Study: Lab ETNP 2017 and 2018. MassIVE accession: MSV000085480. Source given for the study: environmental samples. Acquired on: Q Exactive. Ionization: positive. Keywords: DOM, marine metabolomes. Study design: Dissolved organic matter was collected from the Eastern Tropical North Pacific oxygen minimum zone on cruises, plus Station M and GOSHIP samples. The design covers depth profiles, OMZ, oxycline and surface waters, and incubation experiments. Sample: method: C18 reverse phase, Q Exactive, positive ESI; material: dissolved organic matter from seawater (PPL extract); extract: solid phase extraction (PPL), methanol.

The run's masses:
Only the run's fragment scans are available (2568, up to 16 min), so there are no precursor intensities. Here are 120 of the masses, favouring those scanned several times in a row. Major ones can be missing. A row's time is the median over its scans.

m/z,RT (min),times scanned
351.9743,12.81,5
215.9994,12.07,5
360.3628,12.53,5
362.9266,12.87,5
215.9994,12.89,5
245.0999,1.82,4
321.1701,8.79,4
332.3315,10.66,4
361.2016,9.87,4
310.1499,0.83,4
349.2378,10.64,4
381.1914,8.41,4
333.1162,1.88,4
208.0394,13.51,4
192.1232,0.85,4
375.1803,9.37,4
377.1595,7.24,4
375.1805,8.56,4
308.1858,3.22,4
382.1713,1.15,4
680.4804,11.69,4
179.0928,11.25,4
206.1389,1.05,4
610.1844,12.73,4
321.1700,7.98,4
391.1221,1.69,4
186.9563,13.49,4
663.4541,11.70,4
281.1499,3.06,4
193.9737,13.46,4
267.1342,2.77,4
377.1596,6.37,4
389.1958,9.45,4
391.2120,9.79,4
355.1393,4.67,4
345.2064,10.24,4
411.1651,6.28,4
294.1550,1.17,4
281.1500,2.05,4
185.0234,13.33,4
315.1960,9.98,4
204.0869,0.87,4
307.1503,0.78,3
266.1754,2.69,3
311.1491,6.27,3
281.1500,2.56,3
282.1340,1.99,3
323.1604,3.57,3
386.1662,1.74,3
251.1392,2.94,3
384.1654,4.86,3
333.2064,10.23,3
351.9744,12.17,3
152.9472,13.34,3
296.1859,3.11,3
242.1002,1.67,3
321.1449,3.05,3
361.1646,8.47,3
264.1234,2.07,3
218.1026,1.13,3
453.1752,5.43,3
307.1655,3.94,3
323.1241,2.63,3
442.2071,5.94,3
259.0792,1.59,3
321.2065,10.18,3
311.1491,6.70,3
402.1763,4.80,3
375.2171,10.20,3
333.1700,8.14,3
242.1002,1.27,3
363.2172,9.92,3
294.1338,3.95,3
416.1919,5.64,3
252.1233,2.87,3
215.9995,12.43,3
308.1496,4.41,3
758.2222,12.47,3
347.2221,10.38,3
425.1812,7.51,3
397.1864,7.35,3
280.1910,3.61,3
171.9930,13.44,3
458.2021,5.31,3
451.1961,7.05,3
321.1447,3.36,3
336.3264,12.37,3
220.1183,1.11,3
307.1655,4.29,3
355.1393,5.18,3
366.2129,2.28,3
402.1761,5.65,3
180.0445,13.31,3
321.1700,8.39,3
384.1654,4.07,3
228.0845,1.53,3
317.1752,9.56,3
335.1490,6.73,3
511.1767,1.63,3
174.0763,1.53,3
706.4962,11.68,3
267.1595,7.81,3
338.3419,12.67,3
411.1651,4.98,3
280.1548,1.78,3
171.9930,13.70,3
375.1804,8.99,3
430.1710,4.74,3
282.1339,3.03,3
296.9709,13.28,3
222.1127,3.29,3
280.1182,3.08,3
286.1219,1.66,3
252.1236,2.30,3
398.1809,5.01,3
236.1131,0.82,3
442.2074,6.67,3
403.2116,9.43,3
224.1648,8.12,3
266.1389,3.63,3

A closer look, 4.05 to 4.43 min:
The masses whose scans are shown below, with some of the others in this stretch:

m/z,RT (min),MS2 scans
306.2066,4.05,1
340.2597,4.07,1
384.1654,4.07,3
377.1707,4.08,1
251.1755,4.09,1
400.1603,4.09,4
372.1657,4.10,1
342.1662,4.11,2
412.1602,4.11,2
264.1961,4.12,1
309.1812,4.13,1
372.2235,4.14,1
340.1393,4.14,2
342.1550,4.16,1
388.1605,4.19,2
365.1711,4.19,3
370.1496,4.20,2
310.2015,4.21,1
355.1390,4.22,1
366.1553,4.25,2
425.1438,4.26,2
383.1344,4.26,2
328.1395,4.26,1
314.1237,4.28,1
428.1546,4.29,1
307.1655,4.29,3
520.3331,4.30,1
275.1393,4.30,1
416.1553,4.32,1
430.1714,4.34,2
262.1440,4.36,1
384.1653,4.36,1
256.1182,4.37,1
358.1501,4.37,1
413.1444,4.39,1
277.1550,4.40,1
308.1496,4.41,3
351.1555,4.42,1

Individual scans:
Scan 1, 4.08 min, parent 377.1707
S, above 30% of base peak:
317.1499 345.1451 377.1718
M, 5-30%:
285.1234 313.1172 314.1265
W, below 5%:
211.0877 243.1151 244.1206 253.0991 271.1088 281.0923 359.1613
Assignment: Likely formula C19H24N2O6 ([M+H]+, ion C19H25N2O6+).
Peak formulas, by exact mass:
- 377.1718 C19H25N2O6+ precursor
- 345.1451 C18H21N2O5+ loss of CH4O
- 317.1499 C17H21N2O4+ loss of C2H4O2
- 314.1265 C17H18N2O4+•
- 285.1234 C16H17N2O3+ loss of C3H8O3
- 281.0923 C16H13N2O3+

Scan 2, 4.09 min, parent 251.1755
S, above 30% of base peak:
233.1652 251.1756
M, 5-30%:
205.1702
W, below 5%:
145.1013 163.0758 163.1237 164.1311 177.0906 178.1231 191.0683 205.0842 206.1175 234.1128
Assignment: Likely formula C14H22N2O2 ([M+H]+, ion C14H23N2O2+).
Peak formulas, by exact mass:
- 251.1756 C14H23N2O2+ precursor
- 233.1652 C14H21N2O+ loss of H2O
- 205.1702 C13H21N2+ loss of CH2O2

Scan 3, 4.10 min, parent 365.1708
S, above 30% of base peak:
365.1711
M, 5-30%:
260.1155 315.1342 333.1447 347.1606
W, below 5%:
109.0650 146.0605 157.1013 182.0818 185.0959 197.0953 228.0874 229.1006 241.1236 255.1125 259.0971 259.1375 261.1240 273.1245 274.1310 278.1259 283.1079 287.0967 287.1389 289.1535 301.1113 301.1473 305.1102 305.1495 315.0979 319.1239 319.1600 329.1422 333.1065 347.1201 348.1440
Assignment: Likely formula C18H24N2O6 ([M+H]+, ion C18H25N2O6+).
Peak formulas, by exact mass:
- 365.1711 C18H25N2O6+ precursor
- 348.1440 C18H22NO6+ loss of NH3
- 347.1606 C18H23N2O5+ loss of H2O
- 333.1447 C17H21N2O5+ loss of CH4O
- 315.1342 C17H19N2O4+
- 305.1495 C16H21N2O4+ loss of C2H4O2
- 287.1389 C16H19N2O3+ loss of C2H6O3
- 283.1079 C16H15N2O3+
- 273.1245 C15H17N2O3+ loss of C3H8O3
- 261.1240 C14H17N2O3+
- 260.1155 C14H16N2O3+•
- 255.1125 C15H15N2O2+
- 182.0818 C9H12NO3+
- 146.0605 C9H8NO+

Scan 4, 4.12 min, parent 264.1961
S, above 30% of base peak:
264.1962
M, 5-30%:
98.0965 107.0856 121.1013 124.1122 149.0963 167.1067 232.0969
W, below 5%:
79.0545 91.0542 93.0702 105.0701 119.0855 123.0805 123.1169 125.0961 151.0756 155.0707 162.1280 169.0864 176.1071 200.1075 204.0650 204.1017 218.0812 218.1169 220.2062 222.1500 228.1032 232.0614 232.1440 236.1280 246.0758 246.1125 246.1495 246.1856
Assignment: Ion formula C16H26NO2+; adduct and structure open.
Peak formulas, by exact mass:
- 264.1962 C16H26NO2+ precursor
- 246.1856 C16H24NO+ loss of H2O
- 220.2062 C15H26N+ loss of CO2
- 167.1067 C10H15O2+ loss of C6H11N
- 149.0963 C10H13O+
- 124.1122 C8H14N+
- 123.1169 C9H15+
- 121.1013 C9H13+
- 107.0856 C8H11+
- 105.0701 C8H9+
- 98.0965 C6H12N+
- 93.0702 C7H9+

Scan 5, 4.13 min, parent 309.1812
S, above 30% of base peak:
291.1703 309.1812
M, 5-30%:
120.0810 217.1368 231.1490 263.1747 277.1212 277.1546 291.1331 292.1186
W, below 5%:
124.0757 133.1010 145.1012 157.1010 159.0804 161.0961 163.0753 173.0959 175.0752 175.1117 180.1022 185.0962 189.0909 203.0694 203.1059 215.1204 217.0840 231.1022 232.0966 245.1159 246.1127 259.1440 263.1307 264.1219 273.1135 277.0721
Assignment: Ion formula probably C16H25N2O4+.
Peak formulas, by exact mass:
- 309.1812 C16H25N2O4+ precursor
- 291.1703 C16H23N2O3+ loss of H2O
- 277.1546 C15H21N2O3+ loss of CH4O
- 259.1440 C15H19N2O2+
- 246.1127 C14H16NO3+
- 232.0966 C13H14NO3+
- 231.1490 C14H19N2O+ loss of C2H6O3
- 231.1022 C14H15O3+
- 189.0909 C12H13O2+
- 185.0962 C13H13O+
- 180.1022 C10H14NO2+
- 175.1117 C12H15O+
- 175.0752 C11H11O2+
- 173.0959 C12H13O+
- 163.0753 C10H11O2+
- 161.0961 C11H13O+
- 159.0804 C11H11O+
- 157.1010 C12H13+
- 145.1012 C11H13+
- 133.1010 C10H13+
- 124.0757 C7H10NO+
- 120.0810 C8H10N+

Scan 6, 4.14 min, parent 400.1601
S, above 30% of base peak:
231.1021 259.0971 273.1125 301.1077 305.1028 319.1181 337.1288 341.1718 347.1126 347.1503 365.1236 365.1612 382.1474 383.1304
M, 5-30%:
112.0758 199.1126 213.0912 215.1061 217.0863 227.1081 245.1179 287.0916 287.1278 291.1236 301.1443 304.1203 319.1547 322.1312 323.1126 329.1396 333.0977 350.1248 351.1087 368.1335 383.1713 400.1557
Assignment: Ion formula C18H26NO9+; adduct and structure open.
Peak formulas, by exact mass:
- 368.1335 C17H22NO8+ loss of CH4O
- 365.1236 C18H21O8+ loss of H2O + NH3
- 351.1087 C17H19O8+
- 350.1248 C17H20NO7+
- 347.1126 C18H19O7+ loss of 2 H2O + NH3
- 337.1288 C17H21O7+ loss of CH5NO2
- 333.0977 C17H17O7+
- 323.1126 C16H19O7+ loss of C2H7NO2
- 319.1181 C17H19O6+
- 305.1028 C16H17O6+
- 301.1077 C17H17O5+
- 291.1236 C16H19O5+
- 287.1278 C17H19O4+
- 287.0916 C16H15O5+
- 273.1125 C16H17O4+
- 259.0971 C15H15O4+
- 245.1179 C15H17O3+
- 231.1021 C14H15O3+
- 217.0863 C13H13O3+
- 215.1061 C14H15O2+
- 213.0912 C14H13O2+
- 199.1126 C14H15O+

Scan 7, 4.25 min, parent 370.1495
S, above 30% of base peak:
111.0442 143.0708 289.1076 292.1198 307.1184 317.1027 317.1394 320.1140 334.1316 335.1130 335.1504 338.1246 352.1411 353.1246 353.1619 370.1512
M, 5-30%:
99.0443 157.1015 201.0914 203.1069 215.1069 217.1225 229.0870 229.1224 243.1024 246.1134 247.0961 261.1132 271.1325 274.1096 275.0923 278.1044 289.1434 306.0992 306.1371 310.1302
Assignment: Ion formula C17H24NO8+; adduct and structure open.
Peak formulas, by exact mass:
- 370.1512 C17H24NO8+ precursor
- 353.1246 C17H21O8+ loss of NH3
- 338.1246 C16H20NO7+ loss of CH4O
- 335.1130 C17H19O7+ loss of H2O + NH3
- 320.1140 C16H18NO6+
- 317.1027 C17H17O6+ loss of 2 H2O + NH3
- 307.1184 C16H19O6+ loss of CH5NO2
- 289.1076 C16H17O5+
- 275.0923 C15H15O5+
- 261.1132 C15H17O4+
- 247.0961 C14H15O4+
- 246.1134 C14H16NO3+
- 243.1024 C15H15O3+
- 229.1224 C15H17O2+
- 229.0870 C14H13O3+
- 217.1225 C14H17O2+
- 215.1069 C14H15O2+
- 203.1069 C13H15O2+
- 201.0914 C13H13O2+
- 157.1015 C12H13+
- 143.0708 C7H11O3+
- 111.0442 C6H7O2+
- 99.0443 C5H7O2+

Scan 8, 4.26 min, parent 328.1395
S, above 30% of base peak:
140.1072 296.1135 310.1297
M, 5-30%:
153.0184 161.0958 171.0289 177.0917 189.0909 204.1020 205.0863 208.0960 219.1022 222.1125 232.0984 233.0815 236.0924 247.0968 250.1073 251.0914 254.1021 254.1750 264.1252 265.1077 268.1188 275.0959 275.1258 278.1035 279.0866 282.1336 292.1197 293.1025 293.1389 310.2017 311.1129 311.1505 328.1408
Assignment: Ion formula C15H22NO7+; adduct and structure open.
Peak formulas, by exact mass:
- 328.1408 C15H22NO7+ precursor
- 311.1129 C15H19O7+ loss of NH3
- 310.1297 C15H20NO6+ loss of H2O
- 296.1135 C14H18NO6+ loss of CH4O
- 293.1025 C15H17O6+ loss of H2O + NH3
- 282.1336 C14H20NO5+ loss of CH2O2
- 279.0866 C14H15O6+
- 278.1035 C14H16NO5+
- 268.1188 C13H18NO5+ loss of C2H4O2
- 265.1077 C14H17O5+ loss of CH5NO2
- 254.1021 C12H16NO5+ loss of C3H6O2
- 251.0914 C13H15O5+ loss of C2H7NO2
- 250.1073 C13H16NO4+ loss of C2H6O3
- 247.0968 C14H15O4+
- 236.0924 C12H14NO4+ loss of C3H8O3
- 233.0815 C13H13O4+
- 222.1125 C12H16NO3+
- 219.1022 C13H15O3+
- 205.0863 C12H13O3+
- 204.1020 C12H14NO2+
- 189.0909 C12H13O2+
- 177.0917 C11H13O2+
- 171.0289 C7H7O5+
- 161.0958 C11H13O+
- 153.0184 C7H5O4+
- 140.1072 C8H14NO+

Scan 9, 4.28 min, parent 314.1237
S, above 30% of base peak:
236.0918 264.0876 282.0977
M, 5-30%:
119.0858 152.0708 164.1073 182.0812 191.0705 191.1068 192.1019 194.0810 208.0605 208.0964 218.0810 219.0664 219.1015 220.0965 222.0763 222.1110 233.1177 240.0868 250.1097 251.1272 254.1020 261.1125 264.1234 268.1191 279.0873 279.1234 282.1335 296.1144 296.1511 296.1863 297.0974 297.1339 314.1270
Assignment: Likely formula C14H19NO7 ([M+H]+, ion C14H20NO7+).
Peak formulas, by exact mass:
- 314.1270 C14H20NO7+ precursor
- 297.0974 C14H17O7+ loss of NH3
- 296.1144 C14H18NO6+ loss of H2O
- 282.0977 C13H16NO6+ loss of CH4O
- 279.0873 C14H15O6+ loss of H2O + NH3
- 268.1191 C13H18NO5+ loss of CH2O2
- 264.0876 C13H14NO5+
- 254.1020 C12H16NO5+ loss of C2H4O2
- 240.0868 C11H14NO5+ loss of C3H6O2
- 236.0918 C12H14NO4+ loss of C2H6O3
- 222.0763 C11H12NO4+ loss of C3H8O3
- 220.0965 C12H14NO3+ loss of C2H6O4
- 219.1015 C13H15O3+ loss of CH5NO4
- 219.0664 C12H11O4+
- 218.0810 C12H12NO3+
- 208.0964 C11H14NO3+
- 208.0605 C10H10NO4+
- 194.0810 C10H12NO3+
- 192.1019 C11H14NO2+
- 191.1068 C12H15O2+
- 191.0705 C11H11O3+
- 182.0812 C9H12NO3+
- 164.1073 C10H14NO+
- 152.0708 C8H10NO2+
- 119.0858 C9H11+

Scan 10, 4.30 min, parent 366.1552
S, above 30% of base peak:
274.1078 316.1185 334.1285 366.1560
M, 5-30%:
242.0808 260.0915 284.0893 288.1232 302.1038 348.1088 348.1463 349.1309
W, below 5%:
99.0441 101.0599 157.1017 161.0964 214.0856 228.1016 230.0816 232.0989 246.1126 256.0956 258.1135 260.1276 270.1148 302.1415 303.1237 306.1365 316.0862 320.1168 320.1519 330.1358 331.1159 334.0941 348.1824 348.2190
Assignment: Likely formula C18H23NO7 ([M+H]+, ion C18H24NO7+).
Peak formulas, by exact mass:
- 366.1560 C18H24NO7+ precursor
- 334.1285 C17H20NO6+ loss of CH4O
- 316.1185 C17H18NO5+
- 302.1038 C16H16NO5+
- 288.1232 C16H18NO4+ loss of C2H6O3
- 274.1078 C15H16NO4+ loss of C3H8O3
- 260.1276 C15H18NO3+
- 260.0915 C14H14NO4+
- 258.1135 C15H16NO3+
- 246.1126 C14H16NO3+
- 228.1016 C14H14NO2+
- 214.0856 C13H12NO2+

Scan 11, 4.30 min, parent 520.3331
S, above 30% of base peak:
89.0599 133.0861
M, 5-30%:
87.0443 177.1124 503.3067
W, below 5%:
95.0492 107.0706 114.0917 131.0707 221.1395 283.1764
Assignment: Level 3: C22H46O12 | [M+NH4]+ | undecaethylene glycol or isomer | OCCOCCOCCOCCOCCOCCOCCOCCOCCOCCOCCO. (Organooxygen compounds).
Peak formulas, by exact mass:
- 503.3067 C22H47O12+ loss of NH3
- 221.1395 C10H21O5+
- 177.1124 C8H17O4+
- 133.0861 C6H13O3+
- 131.0707 C6H11O3+
- 89.0599 C4H9O2+
- 87.0443 C4H7O2+

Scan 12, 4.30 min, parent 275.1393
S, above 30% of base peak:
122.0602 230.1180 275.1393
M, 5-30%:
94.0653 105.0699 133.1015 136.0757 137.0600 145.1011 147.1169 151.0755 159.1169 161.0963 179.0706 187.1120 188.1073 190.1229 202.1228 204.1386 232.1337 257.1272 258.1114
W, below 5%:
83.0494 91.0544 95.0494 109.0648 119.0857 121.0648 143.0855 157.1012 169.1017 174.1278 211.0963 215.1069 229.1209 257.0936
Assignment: Ion formula C15H19N2O3+; adduct and structure open.
Peak formulas, by exact mass:
- 275.1393 C15H19N2O3+ precursor
- 232.1337 C14H18NO2+ loss of HNCO
- 230.1180 C14H16NO2+ loss of CH3NO
- 215.1069 C14H15O2+ loss of CH4N2O
- 204.1386 C13H18NO+ loss of C2HNO2
- 202.1228 C13H16NO+ loss of C2H3NO2
- 190.1229 C12H16NO+ loss of C3H3NO2
- 188.1073 C12H14NO+ loss of C3H5NO2
- 187.1120 C13H15O+ loss of C2H4N2O2
- 179.0706 C10H11O3+ loss of C5H8N2
- 174.1278 C12H16N+
- 169.1017 C13H13+
- 161.0963 C11H13O+
- 159.1169 C12H15+
- 157.1012 C12H13+
- 151.0755 C9H11O2+
- 147.1169 C11H15+
- 145.1011 C11H13+
- 143.0855 C11H11+
- 137.0600 C8H9O2+
- 136.0757 C8H10NO+
- 133.1015 C10H13+
- 122.0602 C7H8NO+
- 121.0648 C8H9O+
- 119.0857 C9H11+
- 109.0648 C7H9O+
- 105.0699 C8H9+
- 95.0494 C6H7O+
- 94.0653 C6H8N+
- 91.0544 C7H7+
- 83.0494 C5H7O+

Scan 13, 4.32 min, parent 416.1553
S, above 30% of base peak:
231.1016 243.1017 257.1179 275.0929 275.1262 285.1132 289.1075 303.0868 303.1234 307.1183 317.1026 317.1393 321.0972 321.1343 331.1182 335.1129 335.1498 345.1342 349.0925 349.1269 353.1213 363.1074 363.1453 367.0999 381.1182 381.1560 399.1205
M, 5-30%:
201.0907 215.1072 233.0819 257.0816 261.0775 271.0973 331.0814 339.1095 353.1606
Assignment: Likely formula C18H22O10 ([M+NH4]+, ion C18H26NO10+).
Peak formulas, by exact mass:
- 381.1182 C18H21O9+ loss of H2O + NH3
- 363.1074 C18H19O8+ loss of 2 H2O + NH3
- 349.0925 C17H17O8+
- 335.1129 C17H19O7+
- 331.0814 C17H15O7+
- 321.1343 C17H21O6+ loss of CH5NO4
- 321.0972 C16H17O7+
- 317.1026 C17H17O6+
- 307.1183 C16H19O6+
- 303.1234 C17H19O5+
- 303.0868 C16H15O6+
- 289.1075 C16H17O5+
- 285.1132 C17H17O4+
- 271.0973 C16H15O4+
- 257.1179 C16H17O3+
- 257.0816 C15H13O4+
- 243.1017 C15H15O3+
- 233.0819 C13H13O4+
- 231.1016 C14H15O3+
- 215.1072 C14H15O2+
- 201.0907 C13H13O2+

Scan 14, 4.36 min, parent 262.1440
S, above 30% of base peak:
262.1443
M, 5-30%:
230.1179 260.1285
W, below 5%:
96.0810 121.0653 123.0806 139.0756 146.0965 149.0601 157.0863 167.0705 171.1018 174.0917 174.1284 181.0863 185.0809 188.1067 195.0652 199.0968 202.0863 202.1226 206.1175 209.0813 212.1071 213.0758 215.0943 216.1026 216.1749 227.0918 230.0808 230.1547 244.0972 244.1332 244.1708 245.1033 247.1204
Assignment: Ion formula C15H20NO3+; adduct and structure open.
Peak formulas, by exact mass:
- 262.1443 C15H20NO3+ precursor
- 244.1332 C15H18NO2+ loss of H2O
- 230.1179 C14H16NO2+ loss of CH4O
- 212.1071 C14H14NO+
- 206.1175 C12H16NO2+ loss of C3H4O
- 202.1226 C13H16NO+ loss of C2H4O2
- 188.1067 C12H14NO+ loss of C3H6O2
- 181.0863 C10H13O3+ loss of C5H7N
- 167.0705 C9H11O3+ loss of C6H9N
- 157.0863 C8H13O3+
- 146.0965 C10H12N+
- 139.0756 C8H11O2+
- 121.0653 C8H9O+

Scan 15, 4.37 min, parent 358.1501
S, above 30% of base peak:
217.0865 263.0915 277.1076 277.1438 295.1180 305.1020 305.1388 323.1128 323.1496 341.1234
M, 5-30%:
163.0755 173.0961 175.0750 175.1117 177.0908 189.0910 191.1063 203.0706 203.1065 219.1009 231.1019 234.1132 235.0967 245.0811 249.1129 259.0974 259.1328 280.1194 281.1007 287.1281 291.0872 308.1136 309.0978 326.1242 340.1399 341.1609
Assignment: Ion formula C16H24NO8+; adduct and structure open.
Peak formulas, by exact mass:
- 341.1234 C16H21O8+ loss of NH3
- 340.1399 C16H22NO7+ loss of H2O
- 326.1242 C15H20NO7+ loss of CH4O
- 323.1128 C16H19O7+ loss of H2O + NH3
- 309.0978 C15H17O7+
- 308.1136 C15H18NO6+
- 305.1020 C16H17O6+ loss of 2 H2O + NH3
- 295.1180 C15H19O6+ loss of CH5NO2
- 291.0872 C15H15O6+
- 280.1194 C14H18NO5+ loss of C2H6O3
- 277.1076 C15H17O5+
- 263.0915 C14H15O5+
- 259.0974 C15H15O4+
- 249.1129 C14H17O4+
- 245.0811 C14H13O4+
- 235.0967 C13H15O4+
- 234.1132 C13H16NO3+
- 231.1019 C14H15O3+
- 217.0865 C13H13O3+
- 203.1065 C13H15O2+
- 191.1063 C12H15O2+
- 189.0910 C12H13O2+
- 177.0908 C11H13O2+
- 175.1117 C12H15O+
- 175.0750 C11H11O2+
- 173.0961 C12H13O+
- 163.0755 C10H11O2+

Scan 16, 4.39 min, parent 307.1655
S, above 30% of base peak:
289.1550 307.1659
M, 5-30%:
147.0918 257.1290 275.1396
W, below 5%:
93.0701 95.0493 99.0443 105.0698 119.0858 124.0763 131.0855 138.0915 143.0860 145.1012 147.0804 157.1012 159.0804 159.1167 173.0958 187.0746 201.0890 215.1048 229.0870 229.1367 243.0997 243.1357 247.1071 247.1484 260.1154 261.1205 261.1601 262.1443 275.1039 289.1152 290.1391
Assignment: Likely formula C16H22N2O4 ([M+H]+, ion C16H23N2O4+).
Peak formulas, by exact mass:
- 307.1659 C16H23N2O4+ precursor
- 290.1391 C16H20NO4+ loss of NH3
- 289.1550 C16H21N2O3+ loss of H2O
- 275.1396 C15H19N2O3+ loss of CH4O
- 262.1443 C15H20NO3+ loss of CH3NO
- 261.1601 C15H21N2O2+ loss of CH2O2
- 257.1290 C15H17N2O2+
- 229.0870 C14H13O3+
- 173.0958 C12H13O+
- 159.1167 C12H15+
- 159.0804 C11H11O+
- 157.1012 C12H13+
- 147.0918 C9H11N2+
- 145.1012 C11H13+
- 138.0915 C8H12NO+
- 131.0855 C10H11+
- 119.0858 C9H11+

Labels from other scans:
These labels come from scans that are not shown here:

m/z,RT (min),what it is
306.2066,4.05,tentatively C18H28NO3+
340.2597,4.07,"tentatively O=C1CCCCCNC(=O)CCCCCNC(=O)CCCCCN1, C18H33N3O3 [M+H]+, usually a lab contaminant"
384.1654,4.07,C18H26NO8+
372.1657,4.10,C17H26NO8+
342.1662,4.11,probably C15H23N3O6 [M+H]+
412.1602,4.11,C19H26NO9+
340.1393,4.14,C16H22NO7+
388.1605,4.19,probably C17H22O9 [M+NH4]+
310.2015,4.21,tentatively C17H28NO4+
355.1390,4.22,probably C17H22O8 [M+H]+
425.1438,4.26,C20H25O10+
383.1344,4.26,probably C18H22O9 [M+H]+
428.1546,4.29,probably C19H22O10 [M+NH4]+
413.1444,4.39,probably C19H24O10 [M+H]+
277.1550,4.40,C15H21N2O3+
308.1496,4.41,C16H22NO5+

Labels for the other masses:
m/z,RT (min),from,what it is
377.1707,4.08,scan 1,probably C19H24N2O6 [M+H]+
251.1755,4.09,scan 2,probably C14H22N2O2 [M+H]+
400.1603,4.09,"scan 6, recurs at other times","C18H26NO9+ (perhaps background, or a peak's tail)"
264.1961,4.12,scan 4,C16H26NO2+
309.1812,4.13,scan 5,tentatively C16H25N2O4+
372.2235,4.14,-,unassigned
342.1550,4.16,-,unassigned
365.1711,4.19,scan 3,probably C18H24N2O6 [M+H]+
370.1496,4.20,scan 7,C17H24NO8+
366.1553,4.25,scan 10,probably C18H23NO7 [M+H]+
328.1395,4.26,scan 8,C15H22NO7+
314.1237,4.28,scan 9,probably C14H19NO7 [M+H]+
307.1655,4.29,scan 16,probably C16H22N2O4 [M+H]+
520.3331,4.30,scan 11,"tentatively undecaethylene glycol or an isomer, C22H46O12 [M+NH4]+, usually a lab contaminant"
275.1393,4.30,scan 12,C15H19N2O3+
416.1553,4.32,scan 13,probably C18H22O10 [M+NH4]+
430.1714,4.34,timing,probably [M+NH4]+ of the molecule that gives 413.1444 (C19H24O10)
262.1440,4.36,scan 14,C15H20NO3+
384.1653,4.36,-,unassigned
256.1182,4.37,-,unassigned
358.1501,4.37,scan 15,C16H24NO8+
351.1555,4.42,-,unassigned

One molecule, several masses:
- At 4.39 min, 2 masses probably come from one molecule, C19H24O10: 413.1444 [M+H]+ and 430.1714 [M+NH4]+.